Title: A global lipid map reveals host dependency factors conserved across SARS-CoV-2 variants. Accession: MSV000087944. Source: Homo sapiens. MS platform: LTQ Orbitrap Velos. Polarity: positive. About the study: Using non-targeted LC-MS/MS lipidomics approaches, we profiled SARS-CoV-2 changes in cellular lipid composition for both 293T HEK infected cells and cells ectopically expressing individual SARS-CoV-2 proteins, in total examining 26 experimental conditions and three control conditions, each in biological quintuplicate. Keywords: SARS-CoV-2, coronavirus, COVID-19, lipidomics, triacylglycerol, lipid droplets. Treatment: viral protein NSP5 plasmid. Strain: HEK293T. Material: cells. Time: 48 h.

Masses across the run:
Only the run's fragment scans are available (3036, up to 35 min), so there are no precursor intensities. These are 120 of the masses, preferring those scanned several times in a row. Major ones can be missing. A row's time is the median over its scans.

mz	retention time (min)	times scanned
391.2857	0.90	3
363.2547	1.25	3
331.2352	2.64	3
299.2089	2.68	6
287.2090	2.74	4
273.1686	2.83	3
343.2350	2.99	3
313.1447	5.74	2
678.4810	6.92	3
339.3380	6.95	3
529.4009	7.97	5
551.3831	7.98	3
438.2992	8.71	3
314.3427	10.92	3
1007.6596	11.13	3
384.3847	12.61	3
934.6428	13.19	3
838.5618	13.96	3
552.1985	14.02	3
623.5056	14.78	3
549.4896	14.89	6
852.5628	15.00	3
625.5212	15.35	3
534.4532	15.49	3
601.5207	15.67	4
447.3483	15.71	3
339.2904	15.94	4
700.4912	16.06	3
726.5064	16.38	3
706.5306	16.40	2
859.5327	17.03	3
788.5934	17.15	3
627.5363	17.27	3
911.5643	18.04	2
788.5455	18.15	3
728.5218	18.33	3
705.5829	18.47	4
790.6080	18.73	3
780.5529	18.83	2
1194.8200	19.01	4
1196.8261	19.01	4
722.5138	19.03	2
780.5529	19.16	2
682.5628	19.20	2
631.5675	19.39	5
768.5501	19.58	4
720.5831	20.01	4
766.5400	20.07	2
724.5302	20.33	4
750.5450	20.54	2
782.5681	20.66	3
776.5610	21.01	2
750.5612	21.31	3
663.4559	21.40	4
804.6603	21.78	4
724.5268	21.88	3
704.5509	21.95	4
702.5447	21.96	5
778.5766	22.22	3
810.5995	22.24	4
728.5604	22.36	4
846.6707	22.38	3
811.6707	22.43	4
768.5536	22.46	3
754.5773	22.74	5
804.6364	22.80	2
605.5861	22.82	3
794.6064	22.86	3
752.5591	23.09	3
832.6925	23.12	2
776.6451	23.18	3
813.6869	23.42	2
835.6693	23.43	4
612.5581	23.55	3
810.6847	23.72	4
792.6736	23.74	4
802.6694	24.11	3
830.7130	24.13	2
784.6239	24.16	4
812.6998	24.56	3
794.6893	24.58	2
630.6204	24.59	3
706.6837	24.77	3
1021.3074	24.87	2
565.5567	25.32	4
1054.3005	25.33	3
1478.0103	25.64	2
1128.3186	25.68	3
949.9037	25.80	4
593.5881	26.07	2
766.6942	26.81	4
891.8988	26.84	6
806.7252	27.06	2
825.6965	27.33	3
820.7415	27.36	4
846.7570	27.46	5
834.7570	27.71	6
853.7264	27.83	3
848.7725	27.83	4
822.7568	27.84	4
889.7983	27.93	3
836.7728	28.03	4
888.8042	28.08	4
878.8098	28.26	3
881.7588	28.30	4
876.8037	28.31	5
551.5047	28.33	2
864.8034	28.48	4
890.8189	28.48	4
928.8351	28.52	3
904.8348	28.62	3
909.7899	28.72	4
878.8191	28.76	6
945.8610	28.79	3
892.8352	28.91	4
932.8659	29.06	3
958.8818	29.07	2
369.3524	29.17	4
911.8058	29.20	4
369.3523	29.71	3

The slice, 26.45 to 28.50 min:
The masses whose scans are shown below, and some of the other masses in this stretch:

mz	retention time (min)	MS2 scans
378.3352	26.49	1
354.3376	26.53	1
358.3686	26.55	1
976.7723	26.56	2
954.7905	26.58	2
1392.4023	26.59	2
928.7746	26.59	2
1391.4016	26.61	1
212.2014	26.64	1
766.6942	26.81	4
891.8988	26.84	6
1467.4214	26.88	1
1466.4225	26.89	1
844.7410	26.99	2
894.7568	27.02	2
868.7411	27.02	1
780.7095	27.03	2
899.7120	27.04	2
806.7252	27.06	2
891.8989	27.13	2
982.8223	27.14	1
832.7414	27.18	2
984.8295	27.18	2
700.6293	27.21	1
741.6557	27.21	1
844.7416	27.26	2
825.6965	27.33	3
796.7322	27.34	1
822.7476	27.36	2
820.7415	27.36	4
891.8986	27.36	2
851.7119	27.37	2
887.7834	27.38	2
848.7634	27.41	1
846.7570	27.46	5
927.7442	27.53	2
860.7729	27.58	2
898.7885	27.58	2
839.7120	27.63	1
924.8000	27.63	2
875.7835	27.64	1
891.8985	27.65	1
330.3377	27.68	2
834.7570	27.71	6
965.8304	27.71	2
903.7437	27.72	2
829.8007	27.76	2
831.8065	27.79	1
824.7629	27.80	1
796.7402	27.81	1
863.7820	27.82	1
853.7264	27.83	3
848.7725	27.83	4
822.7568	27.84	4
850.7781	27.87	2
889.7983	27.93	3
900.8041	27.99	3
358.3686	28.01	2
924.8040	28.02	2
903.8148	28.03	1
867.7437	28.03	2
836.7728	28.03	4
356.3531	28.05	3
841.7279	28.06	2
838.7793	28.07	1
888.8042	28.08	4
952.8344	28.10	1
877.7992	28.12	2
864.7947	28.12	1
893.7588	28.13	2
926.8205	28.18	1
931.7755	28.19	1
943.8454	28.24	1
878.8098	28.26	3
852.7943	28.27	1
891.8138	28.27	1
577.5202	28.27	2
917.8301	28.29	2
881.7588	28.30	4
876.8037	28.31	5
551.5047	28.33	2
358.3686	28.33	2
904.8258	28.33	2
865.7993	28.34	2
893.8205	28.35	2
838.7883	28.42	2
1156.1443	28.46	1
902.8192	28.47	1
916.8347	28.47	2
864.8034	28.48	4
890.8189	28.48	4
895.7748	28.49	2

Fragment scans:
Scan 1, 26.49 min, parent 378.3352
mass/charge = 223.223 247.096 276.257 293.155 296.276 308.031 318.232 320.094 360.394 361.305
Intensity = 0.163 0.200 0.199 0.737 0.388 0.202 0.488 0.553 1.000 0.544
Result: Best ion formula, uncertain: C22H45NNaO2+. Another ion of the same compound would help confirm this. Much of the strong signal is not assigned to this ion.

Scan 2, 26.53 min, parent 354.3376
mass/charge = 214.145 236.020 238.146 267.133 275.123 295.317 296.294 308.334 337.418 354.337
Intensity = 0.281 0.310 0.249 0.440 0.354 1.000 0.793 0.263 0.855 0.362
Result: Best ion formula, uncertain: C22H44NO2+. Much of the strong signal is not assigned to this ion.

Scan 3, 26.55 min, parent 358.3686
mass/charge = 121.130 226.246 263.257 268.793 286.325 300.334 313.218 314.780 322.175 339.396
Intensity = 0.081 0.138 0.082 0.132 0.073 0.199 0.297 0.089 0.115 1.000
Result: Best ion formula, uncertain: C22H48NO2+.

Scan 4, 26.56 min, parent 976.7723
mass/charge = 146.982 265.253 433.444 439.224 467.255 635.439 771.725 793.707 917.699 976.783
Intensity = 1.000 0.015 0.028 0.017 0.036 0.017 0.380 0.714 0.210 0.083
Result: A weak lead: PC 48:2, C56H108NO8P, [M+Na]+.
Annotated peaks: 976.783 = C56H108NNaO8P+ precursor | 917.699 = C53H99NaO8P+ | 146.982 = C2H5NaO4P+

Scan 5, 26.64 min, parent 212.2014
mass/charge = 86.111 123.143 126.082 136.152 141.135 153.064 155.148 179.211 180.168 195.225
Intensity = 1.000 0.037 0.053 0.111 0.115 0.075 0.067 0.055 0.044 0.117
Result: Best ion formula, uncertain: C13H26NO+. Much of the strong signal is not assigned to this ion.

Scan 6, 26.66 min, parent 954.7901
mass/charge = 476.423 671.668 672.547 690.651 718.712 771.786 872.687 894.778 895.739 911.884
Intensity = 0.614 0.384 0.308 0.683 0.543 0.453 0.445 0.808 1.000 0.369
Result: Elutes with scan 4, and together they fit one molecule, C56H108NO8P, as [M+Na]+ there and [M+H]+ here. The ion is then C56H109NO8P+.

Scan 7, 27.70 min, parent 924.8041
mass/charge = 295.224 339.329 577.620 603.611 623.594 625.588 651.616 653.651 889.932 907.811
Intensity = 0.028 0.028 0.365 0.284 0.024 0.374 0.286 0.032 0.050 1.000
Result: Best ion formula, uncertain: C59H106NO6+.

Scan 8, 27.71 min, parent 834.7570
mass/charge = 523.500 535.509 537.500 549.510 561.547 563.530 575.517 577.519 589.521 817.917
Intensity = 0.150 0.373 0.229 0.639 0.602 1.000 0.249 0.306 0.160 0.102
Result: Best ion formula, uncertain: C52H100NO6+.

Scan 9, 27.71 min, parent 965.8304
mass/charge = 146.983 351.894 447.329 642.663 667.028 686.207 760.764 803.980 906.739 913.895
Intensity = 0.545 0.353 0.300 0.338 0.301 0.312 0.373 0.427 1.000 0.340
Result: Best ion formula, uncertain: C61H109N2O6+. Another ion of the same compound would help confirm this.

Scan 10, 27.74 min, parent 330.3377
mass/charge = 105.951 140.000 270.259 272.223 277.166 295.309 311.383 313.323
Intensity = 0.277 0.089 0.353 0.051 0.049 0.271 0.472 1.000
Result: Best ion formula, uncertain: C20H44NO2+. Much of the strong signal is not assigned to this ion.

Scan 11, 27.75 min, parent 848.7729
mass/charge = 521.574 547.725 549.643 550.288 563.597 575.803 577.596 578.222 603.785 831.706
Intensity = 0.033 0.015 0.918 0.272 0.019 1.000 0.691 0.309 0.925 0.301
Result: Best ion formula, uncertain: C53H102NO6+. Much of the strong signal is not assigned to this ion.

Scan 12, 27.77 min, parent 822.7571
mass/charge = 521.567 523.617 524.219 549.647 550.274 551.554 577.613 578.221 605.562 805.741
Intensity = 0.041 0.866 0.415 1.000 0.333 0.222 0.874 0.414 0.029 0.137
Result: Best ion formula, uncertain: C51H100NO6+.

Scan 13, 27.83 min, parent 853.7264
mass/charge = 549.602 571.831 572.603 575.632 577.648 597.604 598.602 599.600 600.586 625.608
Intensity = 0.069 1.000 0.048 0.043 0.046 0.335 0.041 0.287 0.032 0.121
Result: The ion is C53H98NaO6+. This scan alone may not settle the call.

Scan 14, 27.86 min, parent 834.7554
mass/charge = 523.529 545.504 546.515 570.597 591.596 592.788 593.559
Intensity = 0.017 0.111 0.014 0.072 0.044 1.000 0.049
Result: Best ion formula, uncertain: C52H100NO6+. This scan alone may not settle the call. Much of the strong signal is not assigned to this ion.

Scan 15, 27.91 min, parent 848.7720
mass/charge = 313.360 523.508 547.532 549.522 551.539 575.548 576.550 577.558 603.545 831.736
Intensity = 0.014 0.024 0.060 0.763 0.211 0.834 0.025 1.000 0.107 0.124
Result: Best ion formula, uncertain: C53H102NO6+.

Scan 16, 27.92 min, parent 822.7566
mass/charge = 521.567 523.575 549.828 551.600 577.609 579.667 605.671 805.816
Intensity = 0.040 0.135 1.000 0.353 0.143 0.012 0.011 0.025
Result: Best ion formula, uncertain: C51H100NO6+. This scan alone may not settle the call. Much of the strong signal is not assigned to this ion.

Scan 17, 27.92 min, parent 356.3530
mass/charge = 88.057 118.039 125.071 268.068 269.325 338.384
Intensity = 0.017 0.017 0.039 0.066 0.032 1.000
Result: The ion is C22H46NO2+. Much of the strong signal is not assigned to this ion.

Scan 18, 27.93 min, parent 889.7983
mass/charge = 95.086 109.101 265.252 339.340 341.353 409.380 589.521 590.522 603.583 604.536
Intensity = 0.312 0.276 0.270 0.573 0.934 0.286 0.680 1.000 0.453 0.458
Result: Best ion formula, uncertain: C55H105N2O6+. Another ion of the same compound would help confirm this.

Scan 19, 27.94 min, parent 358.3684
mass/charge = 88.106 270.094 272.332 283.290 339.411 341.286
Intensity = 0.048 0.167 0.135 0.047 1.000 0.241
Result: Best ion formula, uncertain: C22H48NO2+. Much of the strong signal is not assigned to this ion.

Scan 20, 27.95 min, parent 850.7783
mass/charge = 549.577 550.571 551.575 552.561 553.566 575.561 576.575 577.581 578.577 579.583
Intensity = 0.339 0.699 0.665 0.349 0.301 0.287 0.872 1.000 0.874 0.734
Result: Best ion formula, uncertain: C53H102NO6+. The selected precursor is its M+2 isotope peak.

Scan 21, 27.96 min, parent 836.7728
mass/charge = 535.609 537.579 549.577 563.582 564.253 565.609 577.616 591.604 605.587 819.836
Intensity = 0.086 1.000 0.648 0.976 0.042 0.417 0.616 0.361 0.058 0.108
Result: Best ion formula, uncertain: C52H102NO6+. This scan alone may not settle the call.

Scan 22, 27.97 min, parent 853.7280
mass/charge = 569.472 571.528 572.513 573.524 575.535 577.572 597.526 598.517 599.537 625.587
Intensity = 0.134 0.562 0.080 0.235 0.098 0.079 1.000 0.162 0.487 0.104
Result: Ion C53H98NaO6+, likely [M+Na]+ of C53H98O6; structure open. Likely class: Glycerolipids. This scan alone may not settle the call.
Annotated peaks: 597.526 = C40H69O3+ | 573.524 = C36H70NaO3+

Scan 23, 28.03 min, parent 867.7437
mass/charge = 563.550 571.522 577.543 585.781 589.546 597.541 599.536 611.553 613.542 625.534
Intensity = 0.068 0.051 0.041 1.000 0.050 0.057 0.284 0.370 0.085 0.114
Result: The ion is C54H100NaO6+. This scan alone may not settle the call.

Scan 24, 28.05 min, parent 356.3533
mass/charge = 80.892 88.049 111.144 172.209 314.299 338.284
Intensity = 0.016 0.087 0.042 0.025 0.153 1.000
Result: The ion is C22H46NO2+. Much of the strong signal is not assigned to this ion.

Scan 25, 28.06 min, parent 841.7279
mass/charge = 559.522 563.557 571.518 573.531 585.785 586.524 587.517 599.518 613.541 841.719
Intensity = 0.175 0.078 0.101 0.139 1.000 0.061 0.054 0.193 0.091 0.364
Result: The ion is C52H98NaO6+. This scan alone may not settle the call. Much of the strong signal is not assigned to this ion.

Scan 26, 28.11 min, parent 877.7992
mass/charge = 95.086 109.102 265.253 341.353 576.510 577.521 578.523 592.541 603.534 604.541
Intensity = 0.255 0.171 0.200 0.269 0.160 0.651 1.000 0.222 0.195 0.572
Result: Best ion formula, uncertain: C54H105N2O6+. Another ion of the same compound would help confirm this.
Annotated peaks: 603.534 = C34H71N2O6+ | 577.521 = C37H69O4+ | 341.353 = C21H45N2O+ | 265.253 = C18H33O+ | 109.102 = C8H13+ | 95.086 = C7H11+

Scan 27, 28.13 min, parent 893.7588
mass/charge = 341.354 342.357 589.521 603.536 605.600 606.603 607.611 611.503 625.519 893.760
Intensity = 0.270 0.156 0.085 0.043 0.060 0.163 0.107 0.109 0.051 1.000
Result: Best ion formula, uncertain: C56H102NaO6+.

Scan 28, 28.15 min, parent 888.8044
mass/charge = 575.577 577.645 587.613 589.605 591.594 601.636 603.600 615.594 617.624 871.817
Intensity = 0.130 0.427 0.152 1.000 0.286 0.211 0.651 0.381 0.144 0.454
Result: Best ion formula, uncertain: C56H106NO6+.

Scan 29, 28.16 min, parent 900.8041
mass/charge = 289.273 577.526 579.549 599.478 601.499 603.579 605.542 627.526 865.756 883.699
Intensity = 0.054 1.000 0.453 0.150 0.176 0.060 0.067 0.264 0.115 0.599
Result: Best ion formula, uncertain: C57H106NO6+.

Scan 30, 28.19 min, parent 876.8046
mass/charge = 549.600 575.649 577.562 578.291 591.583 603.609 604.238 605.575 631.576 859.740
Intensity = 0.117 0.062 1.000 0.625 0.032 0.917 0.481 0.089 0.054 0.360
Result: Best ion formula, uncertain: C55H106NO6+.

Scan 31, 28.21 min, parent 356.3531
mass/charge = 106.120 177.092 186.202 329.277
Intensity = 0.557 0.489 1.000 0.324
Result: The ion is C22H46NO2+. Much of the strong signal is not assigned to this ion.

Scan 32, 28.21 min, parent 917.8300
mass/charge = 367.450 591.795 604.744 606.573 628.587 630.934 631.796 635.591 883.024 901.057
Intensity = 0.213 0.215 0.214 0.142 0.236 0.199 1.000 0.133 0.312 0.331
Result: Best ion formula, uncertain: C57H109N2O6+. Another ion of the same compound would help confirm this.

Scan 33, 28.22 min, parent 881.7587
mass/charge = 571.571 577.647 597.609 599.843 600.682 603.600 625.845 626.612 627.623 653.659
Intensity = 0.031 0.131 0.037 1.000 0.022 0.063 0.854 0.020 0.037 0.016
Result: The ion is C55H102NaO6+. This scan alone may not settle the call. Much of the strong signal is not assigned to this ion.

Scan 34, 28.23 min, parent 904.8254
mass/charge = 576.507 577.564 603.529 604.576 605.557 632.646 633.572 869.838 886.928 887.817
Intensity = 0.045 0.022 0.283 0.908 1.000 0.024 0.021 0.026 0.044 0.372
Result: Best ion formula, uncertain: C57H108NO6+. The selected precursor is its M+2 isotope peak.

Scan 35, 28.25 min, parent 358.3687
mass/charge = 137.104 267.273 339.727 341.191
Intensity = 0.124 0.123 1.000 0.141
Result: The ion is C22H48NO2+. Much of the strong signal is not assigned to this ion.

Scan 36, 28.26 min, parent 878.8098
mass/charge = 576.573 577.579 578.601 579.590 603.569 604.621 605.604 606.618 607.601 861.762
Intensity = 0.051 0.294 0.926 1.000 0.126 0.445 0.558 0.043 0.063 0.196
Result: The ion is C55H106NO6+. The selected precursor is its M+2 isotope peak.

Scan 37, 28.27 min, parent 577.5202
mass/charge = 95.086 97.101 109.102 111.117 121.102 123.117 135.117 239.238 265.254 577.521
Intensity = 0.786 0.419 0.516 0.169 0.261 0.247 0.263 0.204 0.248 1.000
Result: The ion is C37H69O4+. Likely class: Glycerolipids.
Annotated peaks: 577.521 = C37H69O4+ precursor | 265.254 = C18H33O+ | 239.238 = C16H31O+ | 135.117 = C10H15+ | 123.117 = C9H15+ | 121.102 = C9H13+ | 111.117 = C8H15+ | 109.102 = C8H13+ | 97.101 = C7H13+ | 95.086 = C7H11+

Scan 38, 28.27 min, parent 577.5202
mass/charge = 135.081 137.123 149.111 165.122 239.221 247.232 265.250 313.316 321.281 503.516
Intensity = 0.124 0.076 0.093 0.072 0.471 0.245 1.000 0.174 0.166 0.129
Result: Best ion formula, uncertain: C37H69O4+. This scan alone may not settle the call.

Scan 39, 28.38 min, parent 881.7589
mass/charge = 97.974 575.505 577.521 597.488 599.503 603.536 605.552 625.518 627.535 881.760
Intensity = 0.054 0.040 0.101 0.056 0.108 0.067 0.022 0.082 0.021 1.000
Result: Ion C55H102NaO6+, likely [M+Na]+ of C55H102O6; structure open. Likely class: Glycerolipids.
Annotated peaks: 881.760 = C55H102NaO6+ precursor | 625.518 = C39H70NaO4+ | 599.503 = C37H68NaO4+ | 597.488 = C37H66NaO4+ | 577.521 = C37H69O4+ | 575.505 = C37H67O4+

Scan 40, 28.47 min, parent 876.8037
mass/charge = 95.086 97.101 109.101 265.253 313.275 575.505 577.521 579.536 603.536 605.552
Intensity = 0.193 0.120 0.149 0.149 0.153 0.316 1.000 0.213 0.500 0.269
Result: Elutes with scan 39, and the two masses fit one molecule, C55H102O6, as [M+Na]+ there and [M+NH4]+ here. Lipid: TG 52:2 (C55H102O6, [M+NH4]+).
Annotated peaks: 605.552 = C39H73O4+ | 603.536 = C39H71O4+ | 579.536 = C37H71O4+ | 577.521 = C37H69O4+ | 575.505 = C37H67O4+ | 313.275 = C19H37O3+ | 265.253 = C18H33O+ | 109.101 = C8H13+ | 97.101 = C7H13+ | 95.086 = C7H11+

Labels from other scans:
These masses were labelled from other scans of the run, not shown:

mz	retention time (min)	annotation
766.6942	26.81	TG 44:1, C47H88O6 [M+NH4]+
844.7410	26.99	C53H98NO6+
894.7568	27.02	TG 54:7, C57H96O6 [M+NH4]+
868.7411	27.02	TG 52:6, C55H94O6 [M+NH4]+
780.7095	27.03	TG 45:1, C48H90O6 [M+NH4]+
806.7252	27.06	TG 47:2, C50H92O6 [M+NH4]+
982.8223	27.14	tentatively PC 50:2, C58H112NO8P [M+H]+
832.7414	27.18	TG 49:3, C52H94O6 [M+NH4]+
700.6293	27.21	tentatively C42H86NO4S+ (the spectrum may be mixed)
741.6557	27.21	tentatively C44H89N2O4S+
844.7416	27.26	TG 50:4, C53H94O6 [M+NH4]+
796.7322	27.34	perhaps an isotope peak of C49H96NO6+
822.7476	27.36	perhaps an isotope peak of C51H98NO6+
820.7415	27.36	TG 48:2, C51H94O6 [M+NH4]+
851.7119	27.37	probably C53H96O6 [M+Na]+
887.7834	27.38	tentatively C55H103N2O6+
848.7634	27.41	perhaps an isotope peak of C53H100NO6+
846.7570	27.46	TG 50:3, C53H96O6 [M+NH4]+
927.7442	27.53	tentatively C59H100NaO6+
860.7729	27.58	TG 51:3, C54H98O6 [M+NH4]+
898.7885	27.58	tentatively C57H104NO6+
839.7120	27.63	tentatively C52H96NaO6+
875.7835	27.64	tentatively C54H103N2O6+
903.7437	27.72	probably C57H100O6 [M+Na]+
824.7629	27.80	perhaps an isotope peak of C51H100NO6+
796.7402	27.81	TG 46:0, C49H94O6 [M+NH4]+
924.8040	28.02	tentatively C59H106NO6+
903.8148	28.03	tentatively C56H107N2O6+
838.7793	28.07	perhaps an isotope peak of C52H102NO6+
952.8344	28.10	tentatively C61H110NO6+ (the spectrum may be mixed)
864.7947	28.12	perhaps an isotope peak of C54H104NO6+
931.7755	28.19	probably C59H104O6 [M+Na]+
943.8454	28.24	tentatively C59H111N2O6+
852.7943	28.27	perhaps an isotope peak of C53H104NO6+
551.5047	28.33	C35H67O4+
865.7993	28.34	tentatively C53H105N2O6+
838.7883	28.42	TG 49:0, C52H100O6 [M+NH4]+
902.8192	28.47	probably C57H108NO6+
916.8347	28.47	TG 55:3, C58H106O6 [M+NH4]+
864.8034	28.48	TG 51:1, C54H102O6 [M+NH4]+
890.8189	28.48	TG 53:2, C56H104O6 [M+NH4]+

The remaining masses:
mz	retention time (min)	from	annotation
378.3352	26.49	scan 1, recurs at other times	tentatively C22H45NNaO2+ (the spectrum may be mixed) (perhaps background, or a peak's tail)
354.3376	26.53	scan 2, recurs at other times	tentatively C22H44NO2+ (the spectrum may be mixed) (perhaps background, or a peak's tail)
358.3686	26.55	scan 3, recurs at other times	tentatively C22H48NO2+ (perhaps background, or a peak's tail)
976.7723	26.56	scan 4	tentatively PC 48:2, C56H108NO8P [M+Na]+
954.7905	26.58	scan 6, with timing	probably [M+H]+ of the molecule that gives 976.7723 (tentatively PC 48:2)
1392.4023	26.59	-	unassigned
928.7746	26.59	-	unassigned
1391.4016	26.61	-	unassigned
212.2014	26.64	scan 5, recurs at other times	tentatively C13H26NO+ (the spectrum may be mixed) (perhaps background, or a peak's tail)
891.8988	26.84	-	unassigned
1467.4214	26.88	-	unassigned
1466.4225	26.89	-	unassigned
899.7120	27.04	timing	probably [M+Na]+ of the molecule that gives 894.7568 (TG 54:7)
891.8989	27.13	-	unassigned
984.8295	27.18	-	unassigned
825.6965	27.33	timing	probably [M+Na]+ of the molecule that gives 820.7415 (TG 48:2)
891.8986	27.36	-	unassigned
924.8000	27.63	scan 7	tentatively C59H106NO6+
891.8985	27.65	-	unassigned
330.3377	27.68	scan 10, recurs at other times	tentatively C20H44NO2+ (the spectrum may be mixed) (perhaps background, or a peak's tail)
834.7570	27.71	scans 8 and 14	tentatively C52H100NO6+
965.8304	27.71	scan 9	tentatively C61H109N2O6+
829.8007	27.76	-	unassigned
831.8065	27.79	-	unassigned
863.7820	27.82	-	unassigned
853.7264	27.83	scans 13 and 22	probably C53H98O6 [M+Na]+
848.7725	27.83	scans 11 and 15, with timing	probably [M+NH4]+ of the molecule that gives 853.7264 (C53H98O6)
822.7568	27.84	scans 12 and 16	tentatively C51H100NO6+
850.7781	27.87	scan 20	perhaps an isotope peak of C53H102NO6+
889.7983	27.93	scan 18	tentatively C55H105N2O6+
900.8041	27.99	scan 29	tentatively C57H106NO6+
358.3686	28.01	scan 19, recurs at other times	tentatively C22H48NO2+ (the spectrum may be mixed) (perhaps background, or a peak's tail)
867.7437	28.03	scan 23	probably C54H100NaO6+
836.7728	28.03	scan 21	tentatively C52H102NO6+
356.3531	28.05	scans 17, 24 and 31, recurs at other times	probably C22H46NO2+ (the spectrum may be mixed) (perhaps background, or a peak's tail)
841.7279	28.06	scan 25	probably C52H98NaO6+ (the spectrum may be mixed)
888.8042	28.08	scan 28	tentatively C56H106NO6+
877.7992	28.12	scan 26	tentatively C54H105N2O6+
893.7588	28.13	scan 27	tentatively C56H102NaO6+
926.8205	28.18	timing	probably [M+NH4]+ of the molecule that gives 931.7755 (C59H104O6)
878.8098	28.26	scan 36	perhaps an isotope peak of C55H106NO6+
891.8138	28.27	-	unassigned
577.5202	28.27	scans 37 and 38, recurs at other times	C37H69O4+ (perhaps background, or a peak's tail)
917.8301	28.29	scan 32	tentatively C57H109N2O6+
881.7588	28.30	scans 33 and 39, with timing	probably [M+Na]+ of the molecule that gives 876.8037 (TG 52:2)
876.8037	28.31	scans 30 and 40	TG 52:2, C55H102O6 [M+NH4]+
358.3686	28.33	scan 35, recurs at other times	probably C22H48NO2+ (the spectrum may be mixed) (perhaps background, or a peak's tail)
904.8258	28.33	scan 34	perhaps an isotope peak of C57H108NO6+
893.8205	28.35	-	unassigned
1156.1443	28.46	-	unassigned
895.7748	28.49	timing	probably [M+Na]+ of the molecule that gives 890.8189 (TG 53:2)

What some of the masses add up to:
- At 26.56 min, 2 masses probably come from one molecule, tentatively PC 48:2 (C56H108NO8P): 976.7723 [M+Na]+ and 954.7905 [M+H]+.
- At 27.02 min, 2 masses probably come from one molecule, TG 54:7 (C57H96O6): 894.7568 [M+NH4]+ and 899.7120 [M+Na]+.
- At 27.36 min, 2 masses probably come from one molecule, TG 48:2 (C51H94O6): 820.7415 [M+NH4]+ and 825.6965 [M+Na]+.
- At 27.83 min, 2 masses probably come from one molecule, C53H98O6: 853.7264 [M+Na]+ and 848.7725 [M+NH4]+.
- At 28.19 min, 2 masses probably come from one molecule, C59H104O6: 931.7755 [M+Na]+ and 926.8205 [M+NH4]+.
- At 28.31 min, 2 masses probably come from one molecule, TG 52:2 (C55H102O6): 876.8037 [M+NH4]+ and 881.7588 [M+Na]+.
- At 28.48 min, 2 masses probably come from one molecule, TG 53:2 (C56H104O6): 890.8189 [M+NH4]+ and 895.7748 [M+Na]+.